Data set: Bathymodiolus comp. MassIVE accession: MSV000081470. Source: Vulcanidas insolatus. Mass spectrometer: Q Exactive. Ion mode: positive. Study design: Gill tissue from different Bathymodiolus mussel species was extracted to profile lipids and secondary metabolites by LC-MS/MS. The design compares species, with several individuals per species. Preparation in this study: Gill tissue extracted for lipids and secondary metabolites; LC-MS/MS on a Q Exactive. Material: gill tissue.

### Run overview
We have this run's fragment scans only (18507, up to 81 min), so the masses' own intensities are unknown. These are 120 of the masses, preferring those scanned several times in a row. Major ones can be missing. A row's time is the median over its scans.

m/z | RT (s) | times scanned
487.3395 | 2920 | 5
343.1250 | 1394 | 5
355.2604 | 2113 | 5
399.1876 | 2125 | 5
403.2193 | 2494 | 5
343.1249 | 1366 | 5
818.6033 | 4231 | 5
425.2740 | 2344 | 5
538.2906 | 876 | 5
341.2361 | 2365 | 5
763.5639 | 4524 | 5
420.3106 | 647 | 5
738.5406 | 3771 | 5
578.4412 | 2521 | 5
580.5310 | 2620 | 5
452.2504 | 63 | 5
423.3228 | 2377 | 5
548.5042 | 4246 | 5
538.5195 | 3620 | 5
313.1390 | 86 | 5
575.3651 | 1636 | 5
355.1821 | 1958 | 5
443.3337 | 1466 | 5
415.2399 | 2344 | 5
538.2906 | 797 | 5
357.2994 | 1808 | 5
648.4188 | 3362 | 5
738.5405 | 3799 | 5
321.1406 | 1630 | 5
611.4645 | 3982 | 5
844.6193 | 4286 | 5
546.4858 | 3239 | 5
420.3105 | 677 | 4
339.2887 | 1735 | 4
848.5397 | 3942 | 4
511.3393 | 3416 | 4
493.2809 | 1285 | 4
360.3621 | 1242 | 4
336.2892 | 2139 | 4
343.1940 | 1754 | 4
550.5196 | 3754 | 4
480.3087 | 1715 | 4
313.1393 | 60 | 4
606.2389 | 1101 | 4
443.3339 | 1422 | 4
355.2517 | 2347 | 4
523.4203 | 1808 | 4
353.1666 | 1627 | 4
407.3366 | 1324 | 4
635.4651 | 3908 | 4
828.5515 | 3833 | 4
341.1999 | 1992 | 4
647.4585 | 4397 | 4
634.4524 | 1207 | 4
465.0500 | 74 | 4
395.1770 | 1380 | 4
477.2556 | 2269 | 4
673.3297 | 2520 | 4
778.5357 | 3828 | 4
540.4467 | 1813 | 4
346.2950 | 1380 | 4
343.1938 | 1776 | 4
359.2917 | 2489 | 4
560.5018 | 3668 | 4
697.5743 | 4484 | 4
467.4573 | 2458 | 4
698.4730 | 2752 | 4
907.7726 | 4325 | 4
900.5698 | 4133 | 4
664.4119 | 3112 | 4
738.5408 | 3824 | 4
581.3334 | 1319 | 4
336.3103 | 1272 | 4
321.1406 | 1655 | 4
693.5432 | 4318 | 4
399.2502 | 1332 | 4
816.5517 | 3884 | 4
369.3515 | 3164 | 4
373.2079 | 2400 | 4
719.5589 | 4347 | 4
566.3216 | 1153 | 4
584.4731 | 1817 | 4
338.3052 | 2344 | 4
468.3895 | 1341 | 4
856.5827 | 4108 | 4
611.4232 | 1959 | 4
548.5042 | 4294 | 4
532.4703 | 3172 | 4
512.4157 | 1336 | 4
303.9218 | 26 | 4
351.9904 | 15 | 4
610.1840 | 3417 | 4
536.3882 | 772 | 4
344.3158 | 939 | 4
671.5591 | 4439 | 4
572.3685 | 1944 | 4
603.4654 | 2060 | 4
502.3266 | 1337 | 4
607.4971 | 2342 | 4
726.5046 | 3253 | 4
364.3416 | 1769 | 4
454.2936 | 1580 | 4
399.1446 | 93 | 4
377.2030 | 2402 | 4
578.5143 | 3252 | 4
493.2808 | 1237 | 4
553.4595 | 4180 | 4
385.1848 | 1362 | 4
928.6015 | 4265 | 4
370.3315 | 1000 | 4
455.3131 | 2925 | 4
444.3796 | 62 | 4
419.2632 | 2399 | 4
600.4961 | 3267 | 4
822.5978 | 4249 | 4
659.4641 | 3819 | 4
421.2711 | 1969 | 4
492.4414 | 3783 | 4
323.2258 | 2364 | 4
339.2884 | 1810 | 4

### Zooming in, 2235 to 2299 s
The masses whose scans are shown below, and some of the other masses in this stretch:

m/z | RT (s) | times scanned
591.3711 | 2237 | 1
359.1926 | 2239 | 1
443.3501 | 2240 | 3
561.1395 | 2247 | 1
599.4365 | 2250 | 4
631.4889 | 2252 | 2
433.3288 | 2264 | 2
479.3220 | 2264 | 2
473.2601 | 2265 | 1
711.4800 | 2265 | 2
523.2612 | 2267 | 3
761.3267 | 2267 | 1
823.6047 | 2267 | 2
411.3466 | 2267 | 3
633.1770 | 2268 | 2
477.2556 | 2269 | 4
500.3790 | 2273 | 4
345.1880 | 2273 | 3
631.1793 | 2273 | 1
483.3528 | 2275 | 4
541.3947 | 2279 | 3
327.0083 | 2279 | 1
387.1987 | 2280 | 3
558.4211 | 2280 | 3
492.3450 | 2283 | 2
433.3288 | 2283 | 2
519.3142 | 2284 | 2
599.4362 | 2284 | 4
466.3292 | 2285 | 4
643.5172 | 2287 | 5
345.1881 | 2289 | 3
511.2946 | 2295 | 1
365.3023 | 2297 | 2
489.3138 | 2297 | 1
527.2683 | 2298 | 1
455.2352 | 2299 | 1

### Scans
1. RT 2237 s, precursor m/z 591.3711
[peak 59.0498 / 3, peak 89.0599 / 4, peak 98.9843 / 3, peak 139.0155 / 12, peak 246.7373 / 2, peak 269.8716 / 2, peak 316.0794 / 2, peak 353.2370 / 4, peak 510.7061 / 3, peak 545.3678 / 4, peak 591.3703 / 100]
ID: Precursor loses CH2O2 to 545.3678. Low-mass fragments fit 89.0599 C4H9O2+, 59.0498 C3H7O+. Often a marker: 89.0599 (polyethylene glycol unit); isomers are possible.

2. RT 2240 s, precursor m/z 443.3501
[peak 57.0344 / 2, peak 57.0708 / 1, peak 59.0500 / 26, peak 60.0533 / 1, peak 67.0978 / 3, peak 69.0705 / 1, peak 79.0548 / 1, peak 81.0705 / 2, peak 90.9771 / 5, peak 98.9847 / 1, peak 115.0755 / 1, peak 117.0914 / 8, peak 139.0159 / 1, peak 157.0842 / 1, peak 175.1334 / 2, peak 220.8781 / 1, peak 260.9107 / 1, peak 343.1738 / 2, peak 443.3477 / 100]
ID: Low-mass fragments fit 117.0914 C6H13O2+, 81.0705 C6H9+.

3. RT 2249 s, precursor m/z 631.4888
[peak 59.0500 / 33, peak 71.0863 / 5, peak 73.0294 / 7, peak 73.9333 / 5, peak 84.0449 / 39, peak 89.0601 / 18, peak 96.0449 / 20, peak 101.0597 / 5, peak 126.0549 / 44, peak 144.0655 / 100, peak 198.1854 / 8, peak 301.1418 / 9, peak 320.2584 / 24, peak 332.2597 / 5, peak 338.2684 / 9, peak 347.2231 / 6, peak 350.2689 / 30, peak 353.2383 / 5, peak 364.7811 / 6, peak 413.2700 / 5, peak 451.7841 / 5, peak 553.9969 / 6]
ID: Low-mass fragments fit 144.0655 C6H10NO3+, 126.0549 C6H8NO2+, 96.0449 C5H6NO+, 89.0601 C4H9O2+, 84.0449 C4H6NO+, 71.0863 C5H11+. Often a marker: 89.0601 (polyethylene glycol unit), 84.0449 (glutamate or glutamine fragment); isomers are possible.

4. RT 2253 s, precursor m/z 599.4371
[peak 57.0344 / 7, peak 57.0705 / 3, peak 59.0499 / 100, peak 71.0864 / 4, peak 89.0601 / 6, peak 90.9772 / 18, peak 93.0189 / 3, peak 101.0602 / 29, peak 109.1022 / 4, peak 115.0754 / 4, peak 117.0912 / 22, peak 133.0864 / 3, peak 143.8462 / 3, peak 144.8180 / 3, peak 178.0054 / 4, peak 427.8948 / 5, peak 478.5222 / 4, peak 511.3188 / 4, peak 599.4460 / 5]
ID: [M+H]+ of C30H62O11; a weak lead is CC(O)COC(C)COC(C)COC(C)COC(C)COCC(C)OCC(C)OCC(C)OCC(C)OCC(C)O or something close to it. Class: Organooxygen compounds.
Peak formulas, by exact mass:
  m/z 117.0912 C6H13O2+
  m/z 115.0754 C6H11O2+
  m/z 101.0602 C5H9O2+
  m/z 89.0601 C4H9O2+
  m/z 71.0864 C5H11+
  m/z 59.0499 C3H7O+
  m/z 57.0344 C3H5O+

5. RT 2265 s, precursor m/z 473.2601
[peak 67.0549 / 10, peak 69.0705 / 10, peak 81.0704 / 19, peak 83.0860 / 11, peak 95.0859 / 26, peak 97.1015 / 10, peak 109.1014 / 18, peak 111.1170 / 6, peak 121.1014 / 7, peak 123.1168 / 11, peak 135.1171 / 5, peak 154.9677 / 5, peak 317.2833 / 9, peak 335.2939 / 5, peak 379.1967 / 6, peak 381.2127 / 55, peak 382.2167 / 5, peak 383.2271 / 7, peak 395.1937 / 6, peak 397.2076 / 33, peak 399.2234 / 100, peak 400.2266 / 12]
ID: Low-mass fragments fit 135.1171 C10H15+, 123.1168 C9H15+, 121.1014 C9H13+, 111.1170 C8H15+, 109.1014 C8H13+, 97.1015 C7H13+, 95.0859 C7H11+, 83.0860 C6H11+, 81.0704 C6H9+, 69.0705 C5H9+, 67.0549 C5H7+. Tentative formulas, best first: C20H41O12+, score 0.41.

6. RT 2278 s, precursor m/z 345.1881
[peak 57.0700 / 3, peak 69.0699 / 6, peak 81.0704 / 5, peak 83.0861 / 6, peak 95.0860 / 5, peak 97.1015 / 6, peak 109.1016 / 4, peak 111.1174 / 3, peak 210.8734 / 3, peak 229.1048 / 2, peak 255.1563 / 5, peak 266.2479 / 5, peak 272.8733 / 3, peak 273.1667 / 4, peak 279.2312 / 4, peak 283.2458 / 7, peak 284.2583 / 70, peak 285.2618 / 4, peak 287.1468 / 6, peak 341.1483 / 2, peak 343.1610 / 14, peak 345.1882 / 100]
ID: Low-mass fragments fit 109.1016 C8H13+, 97.1015 C7H13+, 95.0860 C7H11+, 83.0861 C6H11+, 81.0704 C6H9+, 69.0699 C5H9+.

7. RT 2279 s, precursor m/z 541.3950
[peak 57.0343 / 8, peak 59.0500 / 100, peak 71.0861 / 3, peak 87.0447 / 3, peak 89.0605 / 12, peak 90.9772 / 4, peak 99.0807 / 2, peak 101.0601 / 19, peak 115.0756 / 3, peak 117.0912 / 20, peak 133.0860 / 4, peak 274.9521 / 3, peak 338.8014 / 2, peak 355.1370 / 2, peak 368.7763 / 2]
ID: Tentatively PPG (9), CC(O)COC(C)COC(C)COC(C)COC(C)COC(C)COC(C)COC(C)COC(C)CO (C27H56O10, [M+H]+). Class: Organooxygen compounds.
Peak formulas, by exact mass:
  m/z 117.0912 C6H13O2+
  m/z 101.0601 C5H9O2+
  m/z 89.0605 C4H9O2+
  m/z 59.0500 C3H7O+
  m/z 57.0343 C3H5O+
Possible structures for C27H56O10 [M+H]+ (probability):
  PPG (9), CC(O)COC(C)COC(C)COC(C)COC(C)COC(C)COC(C)COC(C)COC(C)CO: 0.62
  none of these: 0.38

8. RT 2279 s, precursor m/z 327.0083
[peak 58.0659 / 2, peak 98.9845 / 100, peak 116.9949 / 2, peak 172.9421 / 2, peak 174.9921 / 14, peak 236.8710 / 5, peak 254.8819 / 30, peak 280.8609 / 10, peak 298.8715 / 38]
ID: Tentative composition C9H19Cl3O4P+. Class: Organic phosphoric acids and derivatives.
Possible structures for C9H18Cl3O4P [M+H]+ (probability):
  Tris(1-chloro-2-propyl)phosphate, CC(CCl)OP(=O)(OC(C)CCl)OC(C)CCl: 0.22
  none of these: 0.78

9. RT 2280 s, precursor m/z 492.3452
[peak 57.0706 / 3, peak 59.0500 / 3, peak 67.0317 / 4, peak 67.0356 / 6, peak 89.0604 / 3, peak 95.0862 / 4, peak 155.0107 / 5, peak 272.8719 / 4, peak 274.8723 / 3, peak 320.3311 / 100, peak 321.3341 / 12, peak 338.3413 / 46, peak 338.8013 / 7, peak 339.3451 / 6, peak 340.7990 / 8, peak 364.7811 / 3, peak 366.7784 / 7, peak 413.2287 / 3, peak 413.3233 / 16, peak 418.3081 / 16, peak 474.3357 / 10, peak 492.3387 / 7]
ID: Likely the lipid LPE O-20:2 (C25H50NO6P, [M+H]+).
Peak formulas, by exact mass:
  m/z 474.3357 C25H49NO5P+ (loss of H2O)
  m/z 418.3081 C22H45NO4P+ (loss of C3H6O2)
  m/z 320.3311 C22H42N+
  m/z 155.0107 C3H8O5P+
  m/z 95.0862 C7H11+

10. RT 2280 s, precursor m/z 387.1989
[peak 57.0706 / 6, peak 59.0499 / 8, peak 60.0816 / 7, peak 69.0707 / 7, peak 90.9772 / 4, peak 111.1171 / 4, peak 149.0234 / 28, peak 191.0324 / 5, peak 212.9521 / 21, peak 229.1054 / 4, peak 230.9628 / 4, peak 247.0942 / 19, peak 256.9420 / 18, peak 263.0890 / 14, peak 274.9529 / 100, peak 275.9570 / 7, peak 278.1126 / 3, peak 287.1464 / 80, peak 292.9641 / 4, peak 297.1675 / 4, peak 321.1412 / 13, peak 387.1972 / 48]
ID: Low-mass fragments fit 149.0234 C8H5O3+, 69.0707 C5H9+. Often a marker: 149.0234 (phthalate); isomers are possible.

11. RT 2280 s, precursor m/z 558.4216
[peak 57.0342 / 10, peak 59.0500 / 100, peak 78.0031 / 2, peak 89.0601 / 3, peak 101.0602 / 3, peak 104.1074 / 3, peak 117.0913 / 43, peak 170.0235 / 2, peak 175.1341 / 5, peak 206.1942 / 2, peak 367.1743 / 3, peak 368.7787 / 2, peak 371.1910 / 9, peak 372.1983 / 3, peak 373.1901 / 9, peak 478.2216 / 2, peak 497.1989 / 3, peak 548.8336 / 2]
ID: Tentatively PPG (9), CC(O)COC(C)COC(C)COC(C)COC(C)COC(C)COC(C)COC(C)COC(C)CO (C27H56O10, [M+NH4]+). Class: Organooxygen compounds.
Peak formulas, by exact mass:
  m/z 175.1341 C9H19O3+
  m/z 117.0913 C6H13O2+
  m/z 59.0500 C3H7O+
  m/z 57.0342 C3H5O+
Possible structures for C27H56O10 [M+NH4]+ (probability):
  PPG (9), CC(O)COC(C)COC(C)COC(C)COC(C)COC(C)COC(C)COC(C)COC(C)CO: 0.57
  none of these: 0.43

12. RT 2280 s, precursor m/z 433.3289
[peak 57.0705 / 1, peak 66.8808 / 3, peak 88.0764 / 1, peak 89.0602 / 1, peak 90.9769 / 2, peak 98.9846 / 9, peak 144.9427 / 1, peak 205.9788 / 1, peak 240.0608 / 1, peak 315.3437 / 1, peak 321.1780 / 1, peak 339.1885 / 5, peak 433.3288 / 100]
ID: Ion formula C25H46NaO4+; adduct and structure open. Another ion of the same compound would help confirm this.

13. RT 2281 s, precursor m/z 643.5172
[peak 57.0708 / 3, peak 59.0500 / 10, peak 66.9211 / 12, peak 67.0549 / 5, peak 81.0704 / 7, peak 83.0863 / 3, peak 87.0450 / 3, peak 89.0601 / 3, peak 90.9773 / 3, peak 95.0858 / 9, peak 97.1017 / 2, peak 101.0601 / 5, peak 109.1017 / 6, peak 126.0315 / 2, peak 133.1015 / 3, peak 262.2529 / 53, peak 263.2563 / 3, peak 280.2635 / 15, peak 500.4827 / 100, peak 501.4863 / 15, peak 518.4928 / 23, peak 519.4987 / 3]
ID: [M+H]+ of C36H71N2O5P; a weak lead is CCCCCCCCCC=CCCC=CC(O)C(COP(=O)(O)CCN)NC(=O)CCCCCCCCCCCCCCC or something close to it. Class: Sphingolipids.
Peak formulas, by exact mass:
  m/z 500.4827 C34H62NO+
  m/z 280.2635 C18H34NO+
  m/z 262.2529 C18H32N+
  m/z 109.1017 C8H13+
  m/z 101.0601 C5H9O2+
  m/z 95.0858 C7H11+
  m/z 81.0704 C6H9+
  m/z 67.0549 C5H7+
  m/z 59.0500 C3H7O+
Possible structures for C36H71N2O5P [M+H]+ (probability):
  CCCCCCCCCC=CCCC=CC(O)C(COP(=O)(O)CCN)NC(=O)CCCCCCCCCCCCCCC: 0.38
  none of these: 0.62

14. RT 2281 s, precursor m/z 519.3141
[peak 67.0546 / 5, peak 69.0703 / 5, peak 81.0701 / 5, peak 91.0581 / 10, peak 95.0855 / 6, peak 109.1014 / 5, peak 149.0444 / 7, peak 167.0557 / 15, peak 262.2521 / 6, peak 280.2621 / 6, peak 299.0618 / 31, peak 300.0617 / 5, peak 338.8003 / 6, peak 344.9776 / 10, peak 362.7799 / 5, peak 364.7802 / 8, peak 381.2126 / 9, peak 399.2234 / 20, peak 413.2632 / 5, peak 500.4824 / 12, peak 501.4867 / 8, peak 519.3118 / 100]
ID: Reads as siloxane background ion. This scan alone may not settle the call.

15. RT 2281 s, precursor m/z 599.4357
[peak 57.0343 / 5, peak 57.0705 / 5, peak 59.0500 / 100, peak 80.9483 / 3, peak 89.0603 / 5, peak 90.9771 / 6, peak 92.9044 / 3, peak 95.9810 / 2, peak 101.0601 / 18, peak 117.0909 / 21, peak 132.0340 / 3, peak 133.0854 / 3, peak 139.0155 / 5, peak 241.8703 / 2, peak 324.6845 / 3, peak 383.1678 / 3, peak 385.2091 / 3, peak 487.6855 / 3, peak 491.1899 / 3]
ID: [M+H]+ of C30H62O11; a weak lead is CC(O)COC(C)COC(C)COC(C)COC(C)COCC(C)OCC(C)OCC(C)OCC(C)OCC(C)O or something close to it. Class: Organooxygen compounds.
Peak formulas, by exact mass:
  m/z 117.0909 C6H13O2+
  m/z 101.0601 C5H9O2+
  m/z 89.0603 C4H9O2+
  m/z 59.0500 C3H7O+
  m/z 57.0705 C4H9+
  m/z 57.0343 C3H5O+

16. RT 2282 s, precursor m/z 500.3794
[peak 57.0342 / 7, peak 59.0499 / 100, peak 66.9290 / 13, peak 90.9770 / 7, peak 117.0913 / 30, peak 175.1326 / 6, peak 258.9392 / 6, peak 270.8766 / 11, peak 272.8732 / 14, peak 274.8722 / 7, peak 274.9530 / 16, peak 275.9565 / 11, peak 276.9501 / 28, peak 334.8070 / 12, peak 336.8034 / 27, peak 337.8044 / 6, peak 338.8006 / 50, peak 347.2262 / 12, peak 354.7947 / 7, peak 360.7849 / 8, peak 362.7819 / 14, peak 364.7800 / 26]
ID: Tentative composition C24H54NO9+. This scan alone may not settle the call. Much of the strong signal is not assigned to this ion.

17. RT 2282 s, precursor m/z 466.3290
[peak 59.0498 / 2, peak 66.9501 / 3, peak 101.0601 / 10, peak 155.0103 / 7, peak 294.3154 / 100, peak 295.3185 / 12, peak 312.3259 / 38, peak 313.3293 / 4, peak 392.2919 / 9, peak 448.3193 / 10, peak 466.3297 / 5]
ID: Ion formula C23H49NO6P+; adduct and structure open.

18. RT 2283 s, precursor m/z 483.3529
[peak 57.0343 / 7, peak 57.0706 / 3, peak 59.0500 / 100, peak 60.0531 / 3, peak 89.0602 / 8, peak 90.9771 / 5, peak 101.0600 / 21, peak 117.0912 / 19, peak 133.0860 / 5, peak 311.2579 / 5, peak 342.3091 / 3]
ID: [M+H]+ of C24H50O9; probably PPG (8), CC(O)COC(C)COC(C)COC(C)COC(C)COC(C)COC(C)COC(C)CO or a near isomer. Class: Organooxygen compounds.
Peak formulas, by exact mass:
  m/z 133.0860 C6H13O3+
  m/z 117.0912 C6H13O2+
  m/z 101.0600 C5H9O2+
  m/z 89.0602 C4H9O2+
  m/z 59.0500 C3H7O+
  m/z 57.0343 C3H5O+
Possible structures for C24H50O9 [M+H]+ (probability):
  PPG (8), CC(O)COC(C)COC(C)COC(C)COC(C)COC(C)COC(C)COC(C)CO: 0.21
  CC(O)COC(C)COC(C)COC(C)COCC(C)OCC(C)OCC(C)OCC(C)O: 0.12
  none of these: 0.67

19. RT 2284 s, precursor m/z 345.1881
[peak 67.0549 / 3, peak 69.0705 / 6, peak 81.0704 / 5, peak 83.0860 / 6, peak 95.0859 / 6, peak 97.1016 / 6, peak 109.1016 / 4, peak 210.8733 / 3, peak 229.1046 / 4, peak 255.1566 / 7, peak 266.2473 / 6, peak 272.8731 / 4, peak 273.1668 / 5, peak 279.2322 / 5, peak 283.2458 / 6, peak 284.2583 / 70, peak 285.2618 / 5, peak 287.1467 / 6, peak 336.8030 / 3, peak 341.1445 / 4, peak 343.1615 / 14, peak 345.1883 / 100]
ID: Low-mass fragments fit 109.1016 C8H13+, 97.1016 C7H13+, 95.0859 C7H11+, 83.0860 C6H11+, 81.0704 C6H9+, 69.0705 C5H9+.

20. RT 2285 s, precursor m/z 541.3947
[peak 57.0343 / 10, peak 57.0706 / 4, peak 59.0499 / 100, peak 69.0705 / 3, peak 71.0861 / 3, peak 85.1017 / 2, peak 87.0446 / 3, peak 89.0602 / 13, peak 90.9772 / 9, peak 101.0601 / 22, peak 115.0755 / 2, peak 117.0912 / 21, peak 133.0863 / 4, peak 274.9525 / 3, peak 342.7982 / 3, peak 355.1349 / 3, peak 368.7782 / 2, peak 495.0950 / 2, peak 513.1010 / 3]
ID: Tentatively PPG (9), CC(O)COC(C)COC(C)COC(C)COC(C)COC(C)COC(C)COC(C)COC(C)CO (C27H56O10, [M+H]+). Class: Organooxygen compounds.
Peak formulas, by exact mass:
  m/z 117.0912 C6H13O2+
  m/z 101.0601 C5H9O2+
  m/z 89.0602 C4H9O2+
  m/z 59.0499 C3H7O+
  m/z 57.0343 C3H5O+
Possible structures for C27H56O10 [M+H]+ (probability):
  PPG (9), CC(O)COC(C)COC(C)COC(C)COC(C)COC(C)COC(C)COC(C)COC(C)CO: 0.62
  none of these: 0.38

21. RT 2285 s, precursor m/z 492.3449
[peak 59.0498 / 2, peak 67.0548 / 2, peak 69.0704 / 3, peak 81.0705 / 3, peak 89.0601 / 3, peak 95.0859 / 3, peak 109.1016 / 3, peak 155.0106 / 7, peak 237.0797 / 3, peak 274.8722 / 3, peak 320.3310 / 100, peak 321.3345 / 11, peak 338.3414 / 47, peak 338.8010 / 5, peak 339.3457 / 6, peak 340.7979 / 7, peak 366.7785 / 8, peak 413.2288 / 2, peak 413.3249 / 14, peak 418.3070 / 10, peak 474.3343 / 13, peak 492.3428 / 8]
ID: Ion formula C25H51NO6P+; adduct and structure open.

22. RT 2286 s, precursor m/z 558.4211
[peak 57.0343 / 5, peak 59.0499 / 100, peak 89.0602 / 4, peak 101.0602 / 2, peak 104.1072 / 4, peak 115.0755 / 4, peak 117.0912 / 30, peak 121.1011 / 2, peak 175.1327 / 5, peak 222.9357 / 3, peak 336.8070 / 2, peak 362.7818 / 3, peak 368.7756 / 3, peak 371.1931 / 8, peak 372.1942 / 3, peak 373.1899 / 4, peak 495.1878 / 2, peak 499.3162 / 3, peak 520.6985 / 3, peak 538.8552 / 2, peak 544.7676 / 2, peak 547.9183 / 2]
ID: Tentatively PPG (9), CC(O)COC(C)COC(C)COC(C)COC(C)COC(C)COC(C)COC(C)COC(C)CO (C27H56O10, [M+NH4]+). Class: Organooxygen compounds.
Peak formulas, by exact mass:
  m/z 175.1327 C9H19O3+
  m/z 117.0912 C6H13O2+
  m/z 89.0602 C4H9O2+
  m/z 59.0499 C3H7O+
  m/z 57.0343 C3H5O+
Possible structures for C27H56O10 [M+NH4]+ (probability):
  PPG (9), CC(O)COC(C)COC(C)COC(C)COC(C)COC(C)COC(C)COC(C)COC(C)CO: 0.57
  none of these: 0.43

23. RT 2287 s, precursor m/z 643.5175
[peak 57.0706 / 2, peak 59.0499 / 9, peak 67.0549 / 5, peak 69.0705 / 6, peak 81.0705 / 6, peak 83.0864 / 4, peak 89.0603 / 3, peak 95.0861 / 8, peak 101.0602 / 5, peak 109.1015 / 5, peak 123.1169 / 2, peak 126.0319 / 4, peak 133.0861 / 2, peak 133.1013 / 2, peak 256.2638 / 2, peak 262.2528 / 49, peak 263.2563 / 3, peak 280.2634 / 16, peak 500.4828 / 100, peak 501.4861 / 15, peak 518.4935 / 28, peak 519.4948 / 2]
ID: [M+H]+ of C36H71N2O5P; a weak lead is CCCCCCCCCC=CCCC=CC(O)C(COP(=O)(O)CCN)NC(=O)CCCCCCCCCCCCCCC or something close to it. Class: Sphingolipids.
Peak formulas, by exact mass:
  m/z 518.4935 C34H64NO2+
  m/z 500.4828 C34H62NO+
  m/z 262.2528 C18H32N+
  m/z 126.0319 C2H9NO3P+
  m/z 109.1015 C8H13+
  m/z 101.0602 C5H9O2+
  m/z 95.0861 C7H11+
  m/z 83.0864 C6H11+
  m/z 81.0705 C6H9+
  m/z 69.0705 C5H9+
  m/z 67.0549 C5H7+
  m/z 59.0499 C3H7O+
Possible structures for C36H71N2O5P [M+H]+ (probability):
  CCCCCCCCCC=CCCC=CC(O)C(COP(=O)(O)CCN)NC(=O)CCCCCCCCCCCCCCC: 0.38
  none of these: 0.62

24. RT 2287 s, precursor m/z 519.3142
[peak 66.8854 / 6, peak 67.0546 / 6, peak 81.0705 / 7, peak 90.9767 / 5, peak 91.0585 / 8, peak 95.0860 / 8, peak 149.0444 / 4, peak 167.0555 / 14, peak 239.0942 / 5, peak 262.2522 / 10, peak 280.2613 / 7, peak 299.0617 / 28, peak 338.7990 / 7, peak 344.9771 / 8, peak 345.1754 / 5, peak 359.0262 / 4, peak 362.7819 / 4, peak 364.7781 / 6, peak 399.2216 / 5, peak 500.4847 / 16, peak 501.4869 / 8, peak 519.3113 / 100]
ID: Reads as siloxane background ion. This scan alone may not settle the call.

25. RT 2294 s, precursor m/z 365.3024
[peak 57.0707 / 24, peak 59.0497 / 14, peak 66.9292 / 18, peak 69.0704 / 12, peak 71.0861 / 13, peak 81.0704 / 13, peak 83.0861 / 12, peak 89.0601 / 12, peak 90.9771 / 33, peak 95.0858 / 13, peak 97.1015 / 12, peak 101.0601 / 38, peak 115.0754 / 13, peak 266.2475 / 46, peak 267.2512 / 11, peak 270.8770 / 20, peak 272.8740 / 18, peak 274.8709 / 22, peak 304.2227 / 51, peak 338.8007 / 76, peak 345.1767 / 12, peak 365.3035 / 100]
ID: Tentative composition C21H42NaO3+.

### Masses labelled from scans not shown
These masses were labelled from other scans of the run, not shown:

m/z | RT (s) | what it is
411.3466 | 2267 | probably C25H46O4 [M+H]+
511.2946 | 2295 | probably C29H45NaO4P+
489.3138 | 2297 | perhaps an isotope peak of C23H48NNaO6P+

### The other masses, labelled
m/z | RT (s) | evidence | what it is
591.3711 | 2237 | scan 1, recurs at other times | unassigned (perhaps background, or a peak's tail)
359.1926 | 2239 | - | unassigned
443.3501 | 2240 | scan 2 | unassigned
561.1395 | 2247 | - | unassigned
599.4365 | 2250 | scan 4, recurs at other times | tentatively CC(O)COC(C)COC(C)COC(C)COC(C)COCC(C)OCC(C)OCC(C)OCC(C)OCC(C)O or an isomer, C30H62O11 [M+H]+, usually a lab contaminant (perhaps background, or a peak's tail)
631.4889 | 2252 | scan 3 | unassigned
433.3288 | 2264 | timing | probably [M+Na]+ of the molecule that gives 411.3466 (C25H46O4)
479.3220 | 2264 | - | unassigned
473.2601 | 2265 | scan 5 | unassigned
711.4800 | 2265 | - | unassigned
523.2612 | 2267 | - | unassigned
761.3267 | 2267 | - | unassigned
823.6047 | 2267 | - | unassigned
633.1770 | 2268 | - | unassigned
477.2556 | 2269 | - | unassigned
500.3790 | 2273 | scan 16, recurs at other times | tentatively C24H54NO9+ (the spectrum may be mixed) (perhaps background, or a peak's tail)
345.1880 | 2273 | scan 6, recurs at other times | unassigned (perhaps background, or a peak's tail)
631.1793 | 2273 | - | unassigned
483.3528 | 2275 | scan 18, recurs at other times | likely PPG (8) or an isomer, C24H50O9 [M+H]+, usually a lab contaminant (perhaps background, or a peak's tail)
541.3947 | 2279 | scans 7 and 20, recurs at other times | tentatively PPG (9), C27H56O10 [M+H]+, usually a lab contaminant (perhaps background, or a peak's tail)
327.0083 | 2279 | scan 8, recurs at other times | tentatively C9H19Cl3O4P+ (perhaps background, or a peak's tail)
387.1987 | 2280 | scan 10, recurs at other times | unassigned (perhaps background, or a peak's tail)
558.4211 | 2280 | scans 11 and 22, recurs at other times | tentatively PPG (9), C27H56O10 [M+NH4]+, usually a lab contaminant (perhaps background, or a peak's tail)
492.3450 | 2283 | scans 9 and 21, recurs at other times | likely LPE O-20:2, C25H50NO6P [M+H]+ (perhaps background, or a peak's tail)
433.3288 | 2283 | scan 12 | probably C25H46NaO4+
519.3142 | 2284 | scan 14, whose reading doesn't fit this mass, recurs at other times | unassigned (perhaps background, or a peak's tail)
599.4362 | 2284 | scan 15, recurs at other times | tentatively CC(O)COC(C)COC(C)COC(C)COC(C)COCC(C)OCC(C)OCC(C)OCC(C)OCC(C)O or an isomer, C30H62O11 [M+H]+, usually a lab contaminant (perhaps background, or a peak's tail)
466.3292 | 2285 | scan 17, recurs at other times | probably C23H49NO6P+ (perhaps background, or a peak's tail)
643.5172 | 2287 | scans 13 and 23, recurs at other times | tentatively CCCCCCCCCC=CCCC=CC(O)C(COP(=O)(O)CCN)NC(=O)CCCCCCCCCCCCCCC or an isomer, C36H71N2O5P [M+H]+ (perhaps background, or a peak's tail)
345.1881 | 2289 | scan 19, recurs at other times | unassigned (perhaps background, or a peak's tail)
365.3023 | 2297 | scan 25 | tentatively C21H42NaO3+
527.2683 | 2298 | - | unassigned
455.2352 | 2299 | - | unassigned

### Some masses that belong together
- At 2267 s, 2 masses probably come from one molecule, C25H46O4: 411.3466 [M+H]+ and 433.3288 [M+Na]+.